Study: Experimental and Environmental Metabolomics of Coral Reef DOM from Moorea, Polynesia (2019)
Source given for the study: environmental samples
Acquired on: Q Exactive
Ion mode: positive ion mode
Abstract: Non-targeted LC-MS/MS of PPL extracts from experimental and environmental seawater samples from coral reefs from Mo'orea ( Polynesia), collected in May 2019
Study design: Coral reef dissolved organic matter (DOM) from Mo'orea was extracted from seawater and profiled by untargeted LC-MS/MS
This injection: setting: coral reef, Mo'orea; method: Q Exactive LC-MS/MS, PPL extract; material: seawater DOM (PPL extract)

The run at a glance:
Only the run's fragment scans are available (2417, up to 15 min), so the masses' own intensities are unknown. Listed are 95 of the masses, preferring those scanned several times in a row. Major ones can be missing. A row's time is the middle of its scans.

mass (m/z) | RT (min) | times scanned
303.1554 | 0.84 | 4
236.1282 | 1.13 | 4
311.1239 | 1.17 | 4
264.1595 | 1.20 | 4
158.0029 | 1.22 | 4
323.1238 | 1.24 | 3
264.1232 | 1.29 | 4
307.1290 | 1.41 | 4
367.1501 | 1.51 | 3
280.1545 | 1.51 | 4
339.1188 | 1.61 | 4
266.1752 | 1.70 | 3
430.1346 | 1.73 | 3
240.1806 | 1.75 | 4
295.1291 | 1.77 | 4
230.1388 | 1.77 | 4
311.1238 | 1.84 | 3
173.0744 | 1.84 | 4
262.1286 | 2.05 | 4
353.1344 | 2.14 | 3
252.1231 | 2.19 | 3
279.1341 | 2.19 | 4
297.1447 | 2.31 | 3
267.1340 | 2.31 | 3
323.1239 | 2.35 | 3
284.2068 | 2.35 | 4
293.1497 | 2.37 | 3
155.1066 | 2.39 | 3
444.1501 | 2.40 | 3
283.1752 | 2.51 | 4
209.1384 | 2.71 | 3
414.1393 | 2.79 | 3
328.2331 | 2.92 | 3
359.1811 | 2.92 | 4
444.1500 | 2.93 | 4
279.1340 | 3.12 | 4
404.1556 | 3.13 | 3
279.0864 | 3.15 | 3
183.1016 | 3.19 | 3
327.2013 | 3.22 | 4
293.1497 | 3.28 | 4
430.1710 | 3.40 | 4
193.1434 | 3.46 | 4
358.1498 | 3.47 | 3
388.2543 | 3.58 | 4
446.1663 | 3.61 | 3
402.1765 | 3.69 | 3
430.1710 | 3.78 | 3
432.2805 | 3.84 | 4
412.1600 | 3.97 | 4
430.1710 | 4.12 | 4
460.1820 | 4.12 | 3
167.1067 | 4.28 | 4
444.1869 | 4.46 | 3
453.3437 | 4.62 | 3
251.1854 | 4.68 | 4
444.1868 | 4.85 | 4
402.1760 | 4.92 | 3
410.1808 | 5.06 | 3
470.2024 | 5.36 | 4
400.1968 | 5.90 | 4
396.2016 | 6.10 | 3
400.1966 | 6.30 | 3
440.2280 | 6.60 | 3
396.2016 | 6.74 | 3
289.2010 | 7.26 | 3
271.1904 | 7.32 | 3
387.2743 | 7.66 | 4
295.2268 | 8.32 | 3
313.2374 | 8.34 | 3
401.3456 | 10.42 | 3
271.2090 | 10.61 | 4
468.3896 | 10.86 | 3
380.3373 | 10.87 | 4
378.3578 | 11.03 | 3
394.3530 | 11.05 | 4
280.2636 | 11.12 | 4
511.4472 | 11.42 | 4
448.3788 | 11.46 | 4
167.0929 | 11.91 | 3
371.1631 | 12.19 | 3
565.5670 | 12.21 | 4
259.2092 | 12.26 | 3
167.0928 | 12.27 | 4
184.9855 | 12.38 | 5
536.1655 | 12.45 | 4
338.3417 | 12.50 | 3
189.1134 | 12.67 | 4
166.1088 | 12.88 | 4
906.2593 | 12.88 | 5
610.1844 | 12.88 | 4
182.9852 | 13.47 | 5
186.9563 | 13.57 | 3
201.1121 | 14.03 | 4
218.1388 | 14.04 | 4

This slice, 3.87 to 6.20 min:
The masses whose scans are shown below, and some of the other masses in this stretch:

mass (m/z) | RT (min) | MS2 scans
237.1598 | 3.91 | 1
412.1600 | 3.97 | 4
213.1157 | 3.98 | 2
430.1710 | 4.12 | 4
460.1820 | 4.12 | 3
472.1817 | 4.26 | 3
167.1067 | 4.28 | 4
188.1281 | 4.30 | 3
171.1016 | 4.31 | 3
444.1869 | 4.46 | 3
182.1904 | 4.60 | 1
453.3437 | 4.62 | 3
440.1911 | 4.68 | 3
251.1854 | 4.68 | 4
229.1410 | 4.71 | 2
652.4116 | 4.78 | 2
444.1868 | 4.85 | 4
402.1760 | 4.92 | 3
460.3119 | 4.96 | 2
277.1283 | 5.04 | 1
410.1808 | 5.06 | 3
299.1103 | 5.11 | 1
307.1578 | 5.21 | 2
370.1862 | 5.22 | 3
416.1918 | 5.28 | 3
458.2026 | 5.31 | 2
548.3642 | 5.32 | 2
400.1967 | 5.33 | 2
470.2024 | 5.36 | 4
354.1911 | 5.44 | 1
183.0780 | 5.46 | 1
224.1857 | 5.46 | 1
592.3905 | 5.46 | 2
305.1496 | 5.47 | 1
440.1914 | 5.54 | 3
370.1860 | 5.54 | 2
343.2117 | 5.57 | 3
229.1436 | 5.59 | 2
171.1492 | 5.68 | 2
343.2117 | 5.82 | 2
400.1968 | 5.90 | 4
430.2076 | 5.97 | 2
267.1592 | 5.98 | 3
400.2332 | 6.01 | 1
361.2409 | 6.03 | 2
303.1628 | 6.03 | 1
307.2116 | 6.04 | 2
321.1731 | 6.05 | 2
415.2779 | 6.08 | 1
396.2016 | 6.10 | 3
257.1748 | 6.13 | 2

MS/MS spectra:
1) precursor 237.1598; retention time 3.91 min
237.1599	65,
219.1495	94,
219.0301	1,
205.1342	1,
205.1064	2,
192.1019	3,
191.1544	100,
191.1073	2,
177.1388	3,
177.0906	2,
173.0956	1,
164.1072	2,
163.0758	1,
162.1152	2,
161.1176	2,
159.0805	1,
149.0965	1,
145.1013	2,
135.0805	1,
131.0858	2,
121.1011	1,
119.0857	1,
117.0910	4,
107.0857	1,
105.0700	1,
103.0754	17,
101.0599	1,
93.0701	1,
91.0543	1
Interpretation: C13H21N2O2+; most likely C13H20N2O2 as [M+H]+. No structure assigned. (p = 0.78).
Peaks:
- 237.1599: C13H21N2O2+ (precursor)
- 219.1495: C13H19N2O+ (loss of H2O)
- 191.1544: C12H19N2+ (loss of CH2O2)
- 103.0754: C5H11O2+

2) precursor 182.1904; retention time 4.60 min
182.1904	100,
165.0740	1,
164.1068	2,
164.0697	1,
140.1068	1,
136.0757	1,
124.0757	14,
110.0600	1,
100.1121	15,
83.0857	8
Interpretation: The ion is C12H24N+. (p = 0.99).
Peaks:
- 182.1904: C12H24N+ (precursor)
- 100.1121: C6H14N+ (loss of C6H10)
- 83.0857: C6H11+ (loss of C6H13N)

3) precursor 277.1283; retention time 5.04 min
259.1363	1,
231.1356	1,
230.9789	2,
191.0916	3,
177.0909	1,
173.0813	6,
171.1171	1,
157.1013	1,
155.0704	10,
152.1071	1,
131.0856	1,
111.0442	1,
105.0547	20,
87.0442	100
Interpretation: [M+H]+ of C12H20O7; best candidate, uncertain: 3R-[3R-(3R-Hydroxybutyryloxy)-butyryloxy)buteric acid, CC(O)CC(=O)OC(C)CC(=O)OC(C)CC(=O)O. (p = 0.54).
Chance of each structure for C12H20O7 [M+H]+:
- 3R-[3R-(3R-Hydroxybutyryloxy)-butyryloxy)buteric acid, CC(O)CC(=O)OC(C)CC(=O)OC(C)CC(=O)O, p=0.54
- something else, p=0.46
Peaks:
- 173.0813: C8H13O4+
- 155.0704: C8H11O3+
- 105.0547: C4H9O3+
- 87.0442: C4H7O2+

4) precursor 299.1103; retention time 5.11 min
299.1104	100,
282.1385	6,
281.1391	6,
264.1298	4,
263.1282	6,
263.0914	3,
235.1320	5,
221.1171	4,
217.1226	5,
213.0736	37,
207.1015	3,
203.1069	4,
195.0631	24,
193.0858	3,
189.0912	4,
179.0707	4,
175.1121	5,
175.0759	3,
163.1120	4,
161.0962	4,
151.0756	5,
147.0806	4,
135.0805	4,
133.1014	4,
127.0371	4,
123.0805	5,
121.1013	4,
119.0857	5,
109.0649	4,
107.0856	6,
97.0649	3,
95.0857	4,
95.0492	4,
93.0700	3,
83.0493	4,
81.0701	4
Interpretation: Appears at about the same time as scan 3, and together they fit one molecule, C12H20O7, as [M+H]+ there and [M+Na]+ here. The ion is then C12H20NaO7+.
Chance of each structure for C12H20O7 [M+Na]+:
- 3R-[3R-(3R-Hydroxybutyryloxy)-butyryloxy)buteric acid, CC(O)CC(=O)OC(C)CC(=O)OC(C)CC(=O)O, p=0.49
- something else, p=0.51
Peaks:
- 299.1104: C12H20NaO7+ (precursor)
- 213.0736: C8H14NaO5+ (loss of C4H6O2)
- 207.1015: C12H15O3+
- 195.0631: C8H12NaO4+
- 193.0858: C11H13O3+
- 179.0707: C10H11O3+
- 175.0759: C11H11O2+
- 163.1120: C11H15O+
- 161.0962: C11H13O+
- 151.0756: C9H11O2+
- 147.0806: C10H11O+
- 135.0805: C9H11O+
- 133.1014: C10H13+
- 127.0371: C4H8NaO3+
- 123.0805: C8H11O+
- 121.1013: C9H13+
- 119.0857: C9H11+
- 109.0649: C7H9O+
- 107.0856: C8H11+
- 97.0649: C6H9O+
- 95.0857: C7H11+
- 95.0492: C6H7O+
- 93.0700: C7H9+
- 83.0493: C5H7O+
- 81.0701: C6H9+

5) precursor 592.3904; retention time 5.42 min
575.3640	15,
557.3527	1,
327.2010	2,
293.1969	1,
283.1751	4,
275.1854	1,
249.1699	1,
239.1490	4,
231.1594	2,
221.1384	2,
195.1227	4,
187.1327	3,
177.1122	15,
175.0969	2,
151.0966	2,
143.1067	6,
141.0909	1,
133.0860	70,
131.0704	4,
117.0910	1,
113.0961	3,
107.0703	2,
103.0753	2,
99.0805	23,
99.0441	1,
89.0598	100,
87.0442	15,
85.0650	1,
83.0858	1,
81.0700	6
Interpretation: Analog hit: dodecaethylene glycol | OCCOCCOCCOCCOCCOCCOCCOCCOCCOCCOCCOCCO | [M+NH4]+ | delta +28.0313 | +C2H4. Ion C26H58NO13+, neutral C26H54O13. The formula is firmer than the structure.
Peaks:
- 575.3640: C26H55O13+ (loss of NH3)
- 293.1969: C14H29O6+
- 249.1699: C12H25O5+
- 221.1384: C10H21O5+
- 177.1122: C8H17O4+
- 175.0969: C8H15O4+
- 133.0860: C6H13O3+
- 131.0704: C6H11O3+
- 117.0910: C6H13O2+
- 89.0598: C4H9O2+
- 87.0442: C4H7O2+

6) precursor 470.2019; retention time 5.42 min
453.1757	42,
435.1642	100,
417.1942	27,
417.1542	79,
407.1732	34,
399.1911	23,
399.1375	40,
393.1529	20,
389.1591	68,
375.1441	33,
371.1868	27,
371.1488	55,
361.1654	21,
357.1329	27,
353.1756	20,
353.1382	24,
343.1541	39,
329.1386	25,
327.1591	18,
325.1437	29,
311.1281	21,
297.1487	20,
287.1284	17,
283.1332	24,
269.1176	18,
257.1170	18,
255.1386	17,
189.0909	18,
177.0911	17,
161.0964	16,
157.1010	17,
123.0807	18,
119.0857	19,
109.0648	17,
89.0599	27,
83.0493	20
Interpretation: C22H32NO10+; most likely C22H28O10 as [M+NH4]+. No structure assigned. (p = 0.93).
Peaks:
- 453.1757: C22H29O10+ (loss of NH3)
- 435.1642: C22H27O9+ (loss of H2O + NH3)
- 417.1542: C22H25O8+ (loss of 2 H2O + NH3)
- 389.1591: C21H25O7+
- 375.1441: C20H23O7+
- 371.1488: C21H23O6+
- 361.1654: C20H25O6+
- 357.1329: C20H21O6+
- 353.1382: C21H21O5+
- 343.1541: C20H23O5+
- 329.1386: C19H21O5+
- 327.1591: C20H23O4+
- 325.1437: C20H21O4+
- 311.1281: C19H19O4+
- 297.1487: C19H21O3+
- 287.1284: C17H19O4+
- 257.1170: C16H17O3+
- 255.1386: C17H19O2+
- 189.0909: C12H13O2+
- 177.0911: C11H13O2+
- 161.0964: C11H13O+
- 157.1010: C12H13+
- 123.0807: C8H11O+
- 119.0857: C9H11+
- 109.0648: C7H9O+
- 89.0599: C4H9O2+
- 83.0493: C5H7O+

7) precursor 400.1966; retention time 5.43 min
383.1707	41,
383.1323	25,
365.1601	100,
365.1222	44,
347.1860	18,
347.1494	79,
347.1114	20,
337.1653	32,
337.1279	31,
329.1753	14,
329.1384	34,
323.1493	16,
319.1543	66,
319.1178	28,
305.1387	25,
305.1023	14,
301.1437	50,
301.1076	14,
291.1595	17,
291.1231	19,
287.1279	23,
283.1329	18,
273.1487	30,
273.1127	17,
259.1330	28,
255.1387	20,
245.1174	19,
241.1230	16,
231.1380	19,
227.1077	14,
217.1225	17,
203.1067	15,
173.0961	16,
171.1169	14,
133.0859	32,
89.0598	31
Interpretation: C19H30NO8+; most likely C19H26O8 as [M+NH4]+. No structure assigned. (p = 0.99).
Peaks:
- 383.1707: C19H27O8+ (loss of NH3)
- 365.1601: C19H25O7+ (loss of H2O + NH3)
- 347.1494: C19H23O6+ (loss of 2 H2O + NH3)
- 337.1653: C18H25O6+ (loss of CH5NO2)
- 337.1279: C17H21O7+
- 329.1384: C19H21O5+
- 323.1493: C17H23O6+ (loss of C2H7NO2)
- 319.1543: C18H23O5+
- 319.1178: C17H19O6+
- 305.1387: C17H21O5+
- 305.1023: C16H17O6+
- 301.1437: C18H21O4+
- 301.1076: C17H17O5+
- 291.1595: C17H23O4+
- 291.1231: C16H19O5+
- 287.1279: C17H19O4+
- 283.1329: C18H19O3+
- 273.1487: C17H21O3+
- 273.1127: C16H17O4+
- 259.1330: C16H19O3+
- 255.1387: C17H19O2+
- 241.1230: C16H17O2+
- 231.1380: C15H19O2+
- 217.1225: C14H17O2+
- 203.1067: C13H15O2+
- 173.0961: C12H13O+
- 171.1169: C13H15+
- 133.0859: C6H13O3+
- 89.0598: C4H9O2+

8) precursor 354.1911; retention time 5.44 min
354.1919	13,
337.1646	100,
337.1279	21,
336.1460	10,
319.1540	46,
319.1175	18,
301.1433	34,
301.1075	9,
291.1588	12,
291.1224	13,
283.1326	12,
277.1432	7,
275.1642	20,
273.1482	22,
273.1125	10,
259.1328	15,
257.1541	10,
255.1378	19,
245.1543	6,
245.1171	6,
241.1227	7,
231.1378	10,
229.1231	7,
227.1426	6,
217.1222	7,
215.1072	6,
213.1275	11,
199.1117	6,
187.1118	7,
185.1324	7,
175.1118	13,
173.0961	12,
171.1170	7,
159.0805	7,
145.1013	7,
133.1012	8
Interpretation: The ion is C18H28NO6+. (p = 1.00).
Peaks:
- 354.1919: C18H28NO6+ (precursor)
- 337.1646: C18H25O6+ (loss of NH3)
- 319.1540: C18H23O5+ (loss of H2O + NH3)
- 301.1433: C18H21O4+ (loss of 2 H2O + NH3)
- 291.1588: C17H23O4+ (loss of CH5NO2)
- 291.1224: C16H19O5+
- 283.1326: C18H19O3+
- 277.1432: C16H21O4+ (loss of C2H7NO2)
- 275.1642: C17H23O3+ (loss of CH5NO3)
- 273.1482: C17H21O3+
- 273.1125: C16H17O4+
- 259.1328: C16H19O3+
- 257.1541: C17H21O2+
- 255.1378: C17H19O2+
- 245.1543: C16H21O2+
- 245.1171: C15H17O3+
- 241.1227: C16H17O2+
- 231.1378: C15H19O2+
- 229.1231: C15H17O2+
- 227.1426: C16H19O+
- 217.1222: C14H17O2+
- 213.1275: C15H17O+
- 187.1118: C13H15O+
- 185.1324: C14H17+
- 175.1118: C12H15O+
- 173.0961: C12H13O+
- 171.1170: C13H15+
- 159.0805: C11H11O+
- 145.1013: C11H13+
- 133.1012: C10H13+

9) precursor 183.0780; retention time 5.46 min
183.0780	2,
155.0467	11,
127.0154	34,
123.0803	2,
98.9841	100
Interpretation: Triethyl phosphate, CCOP(=O)(OCC)OCC; C6H15O4P, [M+H]+. No standard was run. (p = 0.98). Likely class: Organic phosphoric acids and derivatives.
Chance of each structure for C6H15O4P [M+H]+:
- Triethyl phosphate, CCOP(=O)(OCC)OCC, p=0.98
- something else, p=0.02
Peaks:
- 183.0780: C6H16O4P+ (precursor)
- 155.0467: C4H12O4P+ (loss of C2H4)
- 127.0154: C2H8O4P+ (loss of C4H8)
- 98.9841: H4O4P+ (loss of C6H12)

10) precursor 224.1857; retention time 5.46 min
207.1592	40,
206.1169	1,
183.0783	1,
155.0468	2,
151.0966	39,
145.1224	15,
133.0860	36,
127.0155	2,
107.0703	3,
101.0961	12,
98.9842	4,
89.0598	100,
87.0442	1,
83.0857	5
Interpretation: Triethylene glycol monobutyl ether, CCCCOCCOCCOCCO; C10H22O4, [M+NH4]+. No standard was run. (p = 0.96). Likely class: Organooxygen compounds.
Chance of each structure for C10H22O4 [M+NH4]+:
- Triethylene glycol monobutyl ether, CCCCOCCOCCOCCO, p=0.96
- something else, p=0.04
Peaks:
- 207.1592: C10H23O4+ (loss of NH3)
- 151.0966: C6H15O4+ (loss of C4H11N)
- 145.1224: C8H17O2+
- 101.0961: C6H13O+
- 89.0598: C4H9O2+
- 83.0857: C6H11+

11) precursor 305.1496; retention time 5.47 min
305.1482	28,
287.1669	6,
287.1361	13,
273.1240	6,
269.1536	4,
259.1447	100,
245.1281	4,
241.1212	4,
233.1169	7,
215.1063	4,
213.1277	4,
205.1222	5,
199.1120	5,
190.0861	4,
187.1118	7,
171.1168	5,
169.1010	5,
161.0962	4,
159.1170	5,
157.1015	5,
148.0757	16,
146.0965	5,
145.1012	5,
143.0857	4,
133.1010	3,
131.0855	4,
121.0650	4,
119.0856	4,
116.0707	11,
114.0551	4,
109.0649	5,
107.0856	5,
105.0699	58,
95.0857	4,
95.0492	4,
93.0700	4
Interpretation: C16H21N2O4+; most likely C16H20N2O4 as [M+H]+. No structure assigned. (p = 0.83).
Chance of each structure for C16H20N2O4 [M+H]+:
- O=C(CC(=O)N1CCCC1C(=O)O)NCCc1ccccc1 (in silico), p=0.19
- something else, p=0.81
Peaks:
- 305.1482: C16H21N2O4+ (precursor)
- 273.1240: C15H17N2O3+ (loss of CH4O)
- 259.1447: C15H19N2O2+ (loss of CH2O2)
- 233.1169: C14H17O3+ (loss of C2H4N2O)
- 213.1277: C15H17O+ (loss of CH4N2O3)
- 205.1222: C13H17O2+
- 199.1120: C14H15O+
- 190.0861: C11H12NO2+
- 187.1118: C13H15O+
- 171.1168: C13H15+
- 169.1010: C13H13+
- 159.1170: C12H15+
- 157.1015: C12H13+
- 148.0757: C9H10NO+
- 146.0965: C10H12N+
- 145.1012: C11H13+
- 131.0855: C10H11+
- 119.0856: C9H11+
- 116.0707: C5H10NO2+
- 114.0551: C5H8NO2+
- 109.0649: C7H9O+
- 107.0856: C8H11+
- 105.0699: C8H9+
- 93.0700: C7H9+

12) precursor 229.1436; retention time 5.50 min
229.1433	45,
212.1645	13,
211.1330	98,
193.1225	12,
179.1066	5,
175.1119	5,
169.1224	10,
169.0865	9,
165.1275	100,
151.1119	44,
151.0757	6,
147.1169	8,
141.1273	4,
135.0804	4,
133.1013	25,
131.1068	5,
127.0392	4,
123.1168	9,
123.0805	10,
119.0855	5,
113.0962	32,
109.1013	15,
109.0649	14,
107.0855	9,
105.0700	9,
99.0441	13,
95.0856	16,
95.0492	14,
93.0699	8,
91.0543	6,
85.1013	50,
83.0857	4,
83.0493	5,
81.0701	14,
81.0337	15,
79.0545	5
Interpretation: The ion is C12H21O4+. May be an in-source fragment. (p = 1.00).
Peaks:
- 229.1433: C12H21O4+ (precursor)
- 211.1330: C12H19O3+ (loss of H2O)
- 193.1225: C12H17O2+ (loss of 2 H2O)
- 179.1066: C11H15O2+
- 175.1119: C12H15O+ (loss of 3 H2O)
- 169.1224: C10H17O2+ (loss of C2H4O2)
- 169.0865: C9H13O3+ (loss of C3H8O)
- 165.1275: C11H17O+ (loss of CH2O2 + H2O)
- 151.1119: C10H15O+ (loss of C2H6O3)
- 151.0757: C9H11O2+
- 147.1169: C11H15+
- 135.0804: C9H11O+
- 133.1013: C10H13+
- 131.1068: C7H15O2+ (loss of C5H6O2)
- 127.0392: C6H7O3+
- 123.1168: C9H15+
- 123.0805: C8H11O+
- 119.0855: C9H11+
- 113.0962: C7H13O+
- 109.1013: C8H13+
- 109.0649: C7H9O+
- 107.0855: C8H11+
- 105.0700: C8H9+
- 99.0441: C5H7O2+
- 95.0856: C7H11+
- 95.0492: C6H7O+
- 93.0699: C7H9+
- 91.0543: C7H7+
- 85.1013: C6H13+
- 83.0493: C5H7O+
- 81.0701: C6H9+
- 81.0337: C5H5O+
- 79.0545: C6H7+

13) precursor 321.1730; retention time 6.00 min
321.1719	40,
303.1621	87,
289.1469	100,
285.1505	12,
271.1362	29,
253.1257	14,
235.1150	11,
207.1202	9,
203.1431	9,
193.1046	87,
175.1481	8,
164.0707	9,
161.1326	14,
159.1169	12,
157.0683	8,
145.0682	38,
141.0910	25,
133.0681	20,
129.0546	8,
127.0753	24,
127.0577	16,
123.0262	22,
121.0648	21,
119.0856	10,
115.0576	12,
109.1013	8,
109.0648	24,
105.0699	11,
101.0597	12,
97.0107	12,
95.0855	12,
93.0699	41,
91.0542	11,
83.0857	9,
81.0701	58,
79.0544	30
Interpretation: Losses from the precursor: H2O to 303.1621, CH4O to 289.1469. Tentative formulas, best first: C15H29O5S+ 0.60. Top candidate: [M+H]+ of C15H28O5S. Under C15H29O5S+: peaks explained: 303.1621 C15H27O4S+, 289.1469 C14H25O4S+, 271.1362 C14H23O3S+, 253.1257 C14H21O2S+, 235.1150 C14H19OS+, 207.1202 C13H19S+, 203.1431 C14H19O+, 193.1046 C12H17S+, 175.1481 C13H19+, 161.1326 C12H17+, 159.1169 C12H15+, 157.0683 C8H13OS+, 145.0682 C7H13OS+, 141.0910 C8H13O2+, 133.0681 C6H13OS+, 129.0546 C6H9O3+, 127.0753 C7H11O2+, 127.0577 C7H11S+, 123.0262 C7H7S+, 121.0648 C8H9O+, 119.0856 C9H11+, 115.0576 C6H11S+, 109.1013 C8H13+, 109.0648 C7H9O+, 105.0699 C8H9+, 101.0597 C5H9O2+, 97.0107 C5H5S+, 95.0855 C7H11+, 93.0699 C7H9+, 91.0542 C7H7+, 83.0857 C6H11+, 81.0701 C6H9+, 79.0544 C6H7+.

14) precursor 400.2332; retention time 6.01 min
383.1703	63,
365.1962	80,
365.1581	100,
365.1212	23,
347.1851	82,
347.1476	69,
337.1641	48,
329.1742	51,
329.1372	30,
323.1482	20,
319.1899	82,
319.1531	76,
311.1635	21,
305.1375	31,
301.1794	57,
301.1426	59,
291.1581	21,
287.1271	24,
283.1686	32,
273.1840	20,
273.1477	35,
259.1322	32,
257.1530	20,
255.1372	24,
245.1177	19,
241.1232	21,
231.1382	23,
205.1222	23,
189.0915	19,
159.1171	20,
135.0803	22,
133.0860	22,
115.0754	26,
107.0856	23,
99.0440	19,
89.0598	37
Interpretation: C20H34NO7+; most likely C20H30O7 as [M+NH4]+. No structure assigned. (p = 0.90).
Peaks:
- 365.1962: C20H29O6+ (loss of H2O + NH3)
- 347.1851: C20H27O5+ (loss of 2 H2O + NH3)
- 337.1641: C18H25O6+
- 329.1742: C20H25O4+
- 323.1482: C17H23O6+
- 319.1899: C19H27O4+
- 311.1635: C20H23O3+
- 305.1375: C17H21O5+
- 301.1794: C19H25O3+
- 287.1271: C17H19O4+
- 283.1686: C19H23O2+
- 273.1477: C17H21O3+
- 257.1530: C17H21O2+
- 255.1372: C17H19O2+
- 205.1222: C13H17O2+
- 189.0915: C12H13O2+
- 159.1171: C12H15+
- 135.0803: C9H11O+
- 133.0860: C6H13O3+
- 115.0754: C6H11O2+
- 107.0856: C8H11+
- 99.0440: C5H7O2+
- 89.0598: C4H9O2+

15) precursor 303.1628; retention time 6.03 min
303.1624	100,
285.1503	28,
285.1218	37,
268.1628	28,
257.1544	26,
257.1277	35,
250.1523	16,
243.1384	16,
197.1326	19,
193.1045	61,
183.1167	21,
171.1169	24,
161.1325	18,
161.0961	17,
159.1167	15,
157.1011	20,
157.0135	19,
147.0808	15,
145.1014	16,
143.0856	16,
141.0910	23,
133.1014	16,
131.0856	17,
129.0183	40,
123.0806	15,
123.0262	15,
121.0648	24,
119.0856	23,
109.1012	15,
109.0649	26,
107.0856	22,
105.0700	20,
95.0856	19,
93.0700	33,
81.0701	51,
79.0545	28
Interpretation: The ion is C15H27O4S+. This ion alone may not settle the call. (p = 0.90).
Peaks:
- 303.1624: C15H27O4S+ (precursor)
- 197.1326: C15H17+
- 193.1045: C12H17S+
- 183.1167: C14H15+
- 171.1169: C13H15+
- 161.1325: C12H17+
- 161.0961: C11H13O+
- 159.1167: C12H15+
- 157.1011: C12H13+
- 147.0808: C10H11O+
- 145.1014: C11H13+
- 143.0856: C11H11+
- 141.0910: C8H13O2+
- 133.1014: C10H13+
- 131.0856: C10H11+
- 129.0183: C5H5O4+
- 123.0806: C8H11O+
- 123.0262: C7H7S+
- 121.0648: C8H9O+
- 119.0856: C9H11+
- 109.1012: C8H13+
- 109.0649: C7H9O+
- 107.0856: C8H11+
- 105.0700: C8H9+
- 95.0856: C7H11+
- 93.0700: C7H9+
- 81.0701: C6H9+
- 79.0545: C6H7+

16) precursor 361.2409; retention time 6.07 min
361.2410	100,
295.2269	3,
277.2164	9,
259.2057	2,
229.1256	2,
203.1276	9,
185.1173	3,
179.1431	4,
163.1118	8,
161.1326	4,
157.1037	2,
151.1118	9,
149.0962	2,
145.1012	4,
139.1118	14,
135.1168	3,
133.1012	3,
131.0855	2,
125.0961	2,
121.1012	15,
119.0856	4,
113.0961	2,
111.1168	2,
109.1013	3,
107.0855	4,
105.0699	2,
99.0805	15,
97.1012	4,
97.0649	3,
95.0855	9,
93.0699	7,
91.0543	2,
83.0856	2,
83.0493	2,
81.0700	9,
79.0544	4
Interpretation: Tentative formulas, best first: C19H37O4S+ 0.56. Top candidate: [M+H]+ of C19H36O4S. Under C19H37O4S+: assigned ions: 295.2269 C18H31O3+, 277.2164 C18H29O2+, 259.2057 C18H27O+, 229.1256 C12H21O2S+, 203.1276 C10H19O4+, 185.1173 C10H17O3+, 179.1431 C12H19O+, 163.1118 C11H15O+, 161.1326 C12H17+, 157.1037 C9H17S+, 151.1118 C10H15O+, 149.0962 C10H13O+, 145.1012 C11H13+, 139.1118 C9H15O+, 135.1168 C10H15+, 133.1012 C10H13+, 131.0855 C10H11+, 125.0961 C8H13O+, 121.1012 C9H13+, 119.0856 C9H11+, 113.0961 C7H13O+, 111.1168 C8H15+, 109.1013 C8H13+, 107.0855 C8H11+, 105.0699 C8H9+, 99.0805 C6H11O+, 97.1012 C7H13+, 97.0649 C6H9O+, 95.0855 C7H11+, 93.0699 C7H9+, 91.0543 C7H7+, 83.0856 C6H11+, 83.0493 C5H7O+, 81.0700 C6H9+, 79.0544 C6H7+.

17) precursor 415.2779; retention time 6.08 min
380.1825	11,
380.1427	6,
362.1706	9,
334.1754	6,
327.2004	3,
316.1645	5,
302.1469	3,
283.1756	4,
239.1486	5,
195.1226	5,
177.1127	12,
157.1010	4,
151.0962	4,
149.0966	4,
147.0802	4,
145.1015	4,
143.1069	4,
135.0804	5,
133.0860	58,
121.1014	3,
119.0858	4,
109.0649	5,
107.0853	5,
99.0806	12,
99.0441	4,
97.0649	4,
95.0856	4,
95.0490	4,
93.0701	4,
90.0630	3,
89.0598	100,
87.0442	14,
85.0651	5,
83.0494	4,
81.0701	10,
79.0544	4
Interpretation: Small ions: 133.0860 C6H13O3+, 109.0649 C7H9O+, 99.0806 C6H11O+, 89.0598 C4H9O2+, 87.0442 C4H7O2+, 81.0701 C6H9+.

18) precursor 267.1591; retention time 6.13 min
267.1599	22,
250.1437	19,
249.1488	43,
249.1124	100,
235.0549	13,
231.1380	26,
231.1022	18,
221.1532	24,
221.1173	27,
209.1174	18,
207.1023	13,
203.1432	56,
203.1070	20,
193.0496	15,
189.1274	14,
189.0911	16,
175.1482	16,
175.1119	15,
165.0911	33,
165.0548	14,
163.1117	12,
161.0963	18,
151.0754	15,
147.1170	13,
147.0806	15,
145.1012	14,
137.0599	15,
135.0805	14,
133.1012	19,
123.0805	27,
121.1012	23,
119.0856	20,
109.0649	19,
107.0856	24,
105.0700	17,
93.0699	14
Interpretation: The ion is C15H23O4+. (p = 1.00).
Peaks:
- 267.1599: C15H23O4+ (precursor)
- 249.1488: C15H21O3+ (loss of H2O)
- 231.1380: C15H19O2+ (loss of 2 H2O)
- 221.1532: C14H21O2+ (loss of CH2O2)
- 221.1173: C13H17O3+ (loss of C2H6O)
- 209.1174: C12H17O3+ (loss of C3H6O)
- 207.1023: C12H15O3+ (loss of C3H8O)
- 203.1432: C14H19O+ (loss of CH2O2 + H2O)
- 203.1070: C13H15O2+
- 189.1274: C13H17O+ (loss of C2H6O3)
- 189.0911: C12H13O2+
- 175.1482: C13H19+ (loss of C2H4O4)
- 175.1119: C12H15O+ (loss of C3H8O3)
- 165.0911: C10H13O2+
- 165.0548: C9H9O3+
- 163.1117: C11H15O+
- 161.0963: C11H13O+
- 151.0754: C9H11O2+
- 147.1170: C11H15+
- 147.0806: C10H11O+
- 145.1012: C11H13+
- 137.0599: C8H9O2+
- 135.0805: C9H11O+
- 133.1012: C10H13+
- 123.0805: C8H11O+
- 121.1012: C9H13+
- 119.0856: C9H11+
- 109.0649: C7H9O+
- 107.0856: C8H11+
- 105.0700: C8H9+
- 93.0699: C7H9+

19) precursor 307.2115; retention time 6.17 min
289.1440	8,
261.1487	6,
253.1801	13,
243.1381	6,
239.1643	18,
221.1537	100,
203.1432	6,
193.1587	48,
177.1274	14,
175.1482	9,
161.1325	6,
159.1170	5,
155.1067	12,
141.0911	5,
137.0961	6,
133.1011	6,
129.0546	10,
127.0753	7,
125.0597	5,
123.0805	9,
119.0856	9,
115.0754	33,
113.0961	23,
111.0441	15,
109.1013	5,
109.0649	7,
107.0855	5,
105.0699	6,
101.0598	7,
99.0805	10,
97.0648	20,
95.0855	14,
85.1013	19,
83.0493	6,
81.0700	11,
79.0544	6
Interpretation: The ion is C15H31O6+. This ion alone may not settle the call. (p = 0.96).
Peaks:
- 253.1801: C15H25O3+ (loss of 3 H2O)
- 239.1643: C14H23O3+
- 221.1537: C14H21O2+
- 203.1432: C14H19O+
- 193.1587: C13H21O+
- 177.1274: C12H17O+
- 175.1482: C13H19+
- 161.1325: C12H17+
- 159.1170: C12H15+
- 155.1067: C9H15O2+
- 141.0911: C8H13O2+
- 137.0961: C9H13O+
- 133.1011: C10H13+
- 129.0546: C6H9O3+
- 127.0753: C7H11O2+
- 125.0597: C7H9O2+
- 123.0805: C8H11O+
- 119.0856: C9H11+
- 115.0754: C6H11O2+
- 113.0961: C7H13O+
- 111.0441: C6H7O2+
- 109.1013: C8H13+
- 109.0649: C7H9O+
- 107.0855: C8H11+
- 105.0699: C8H9+
- 101.0598: C5H9O2+
- 99.0805: C6H11O+
- 97.0648: C6H9O+
- 95.0855: C7H11+
- 85.1013: C6H13+
- 83.0493: C5H7O+
- 81.0700: C6H9+
- 79.0544: C6H7+

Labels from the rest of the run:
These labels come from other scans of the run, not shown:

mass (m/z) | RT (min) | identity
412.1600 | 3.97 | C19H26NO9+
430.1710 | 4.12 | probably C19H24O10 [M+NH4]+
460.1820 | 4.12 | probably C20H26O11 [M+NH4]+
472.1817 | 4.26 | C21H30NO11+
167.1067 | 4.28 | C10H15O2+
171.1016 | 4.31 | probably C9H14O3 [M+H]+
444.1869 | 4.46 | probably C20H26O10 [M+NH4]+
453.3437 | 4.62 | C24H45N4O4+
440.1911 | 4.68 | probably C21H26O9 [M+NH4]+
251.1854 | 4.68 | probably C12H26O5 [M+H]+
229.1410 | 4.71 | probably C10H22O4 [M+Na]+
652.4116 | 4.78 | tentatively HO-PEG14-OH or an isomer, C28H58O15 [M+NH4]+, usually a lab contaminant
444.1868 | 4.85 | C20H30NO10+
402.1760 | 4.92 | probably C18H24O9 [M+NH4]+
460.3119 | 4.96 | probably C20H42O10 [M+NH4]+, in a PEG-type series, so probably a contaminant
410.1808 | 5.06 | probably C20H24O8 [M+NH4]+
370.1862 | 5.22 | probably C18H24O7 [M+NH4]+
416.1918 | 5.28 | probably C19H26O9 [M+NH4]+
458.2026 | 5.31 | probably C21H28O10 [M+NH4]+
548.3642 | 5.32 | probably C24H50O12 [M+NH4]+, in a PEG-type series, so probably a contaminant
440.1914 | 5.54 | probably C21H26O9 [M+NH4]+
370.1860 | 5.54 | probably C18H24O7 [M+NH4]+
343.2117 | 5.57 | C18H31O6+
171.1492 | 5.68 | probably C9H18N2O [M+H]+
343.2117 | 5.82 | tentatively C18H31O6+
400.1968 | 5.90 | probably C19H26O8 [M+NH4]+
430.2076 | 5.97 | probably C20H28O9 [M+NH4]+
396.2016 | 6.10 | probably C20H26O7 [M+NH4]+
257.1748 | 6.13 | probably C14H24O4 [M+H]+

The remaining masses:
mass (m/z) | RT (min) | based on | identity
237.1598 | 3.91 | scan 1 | probably C13H20N2O2 [M+H]+
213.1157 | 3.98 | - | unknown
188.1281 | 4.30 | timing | probably [M+NH4]+ of the molecule that gives 171.1016 (C9H14O3)
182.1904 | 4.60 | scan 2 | C12H24N+
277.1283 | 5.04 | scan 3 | tentatively 3R-[3R-(3R-Hydroxybutyryloxy)-butyryloxy)buteric acid, C12H20O7 [M+H]+
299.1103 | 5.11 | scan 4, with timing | probably [M+Na]+ of the molecule that gives 277.1283 (C12H20O7)
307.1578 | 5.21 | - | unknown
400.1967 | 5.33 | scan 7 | probably C19H26O8 [M+NH4]+
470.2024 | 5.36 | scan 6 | probably C22H28O10 [M+NH4]+
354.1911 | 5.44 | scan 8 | C18H28NO6+
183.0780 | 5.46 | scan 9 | Triethyl phosphate, C6H15O4P [M+H]+, usually a lab contaminant
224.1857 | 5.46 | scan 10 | Triethylene glycol monobutyl ether, C10H22O4 [M+NH4]+, usually a lab contaminant
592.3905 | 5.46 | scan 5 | probably C26H54O13 [M+NH4]+, in a PEG-type series, so probably a contaminant
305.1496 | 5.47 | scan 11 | probably C16H20N2O4 [M+H]+
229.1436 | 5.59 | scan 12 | C12H21O4+
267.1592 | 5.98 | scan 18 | C15H23O4+
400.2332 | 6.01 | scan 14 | probably C20H30O7 [M+NH4]+
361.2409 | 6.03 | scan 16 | unknown
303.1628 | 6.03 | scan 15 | probably C15H27O4S+
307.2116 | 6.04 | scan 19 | probably C15H31O6+
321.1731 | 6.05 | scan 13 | unknown
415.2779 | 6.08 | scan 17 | unknown

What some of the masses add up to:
- At 4.31 min, 2 masses probably come from one molecule, C9H14O3: 171.1016 [M+H]+ and 188.1281 [M+NH4]+.
- At 5.04 min, 2 masses probably come from one molecule, tentatively 3R-[3R-(3R-Hydroxybutyryloxy)-butyryloxy)buteric acid (C12H20O7): 277.1283 [M+H]+ and 299.1103 [M+Na]+.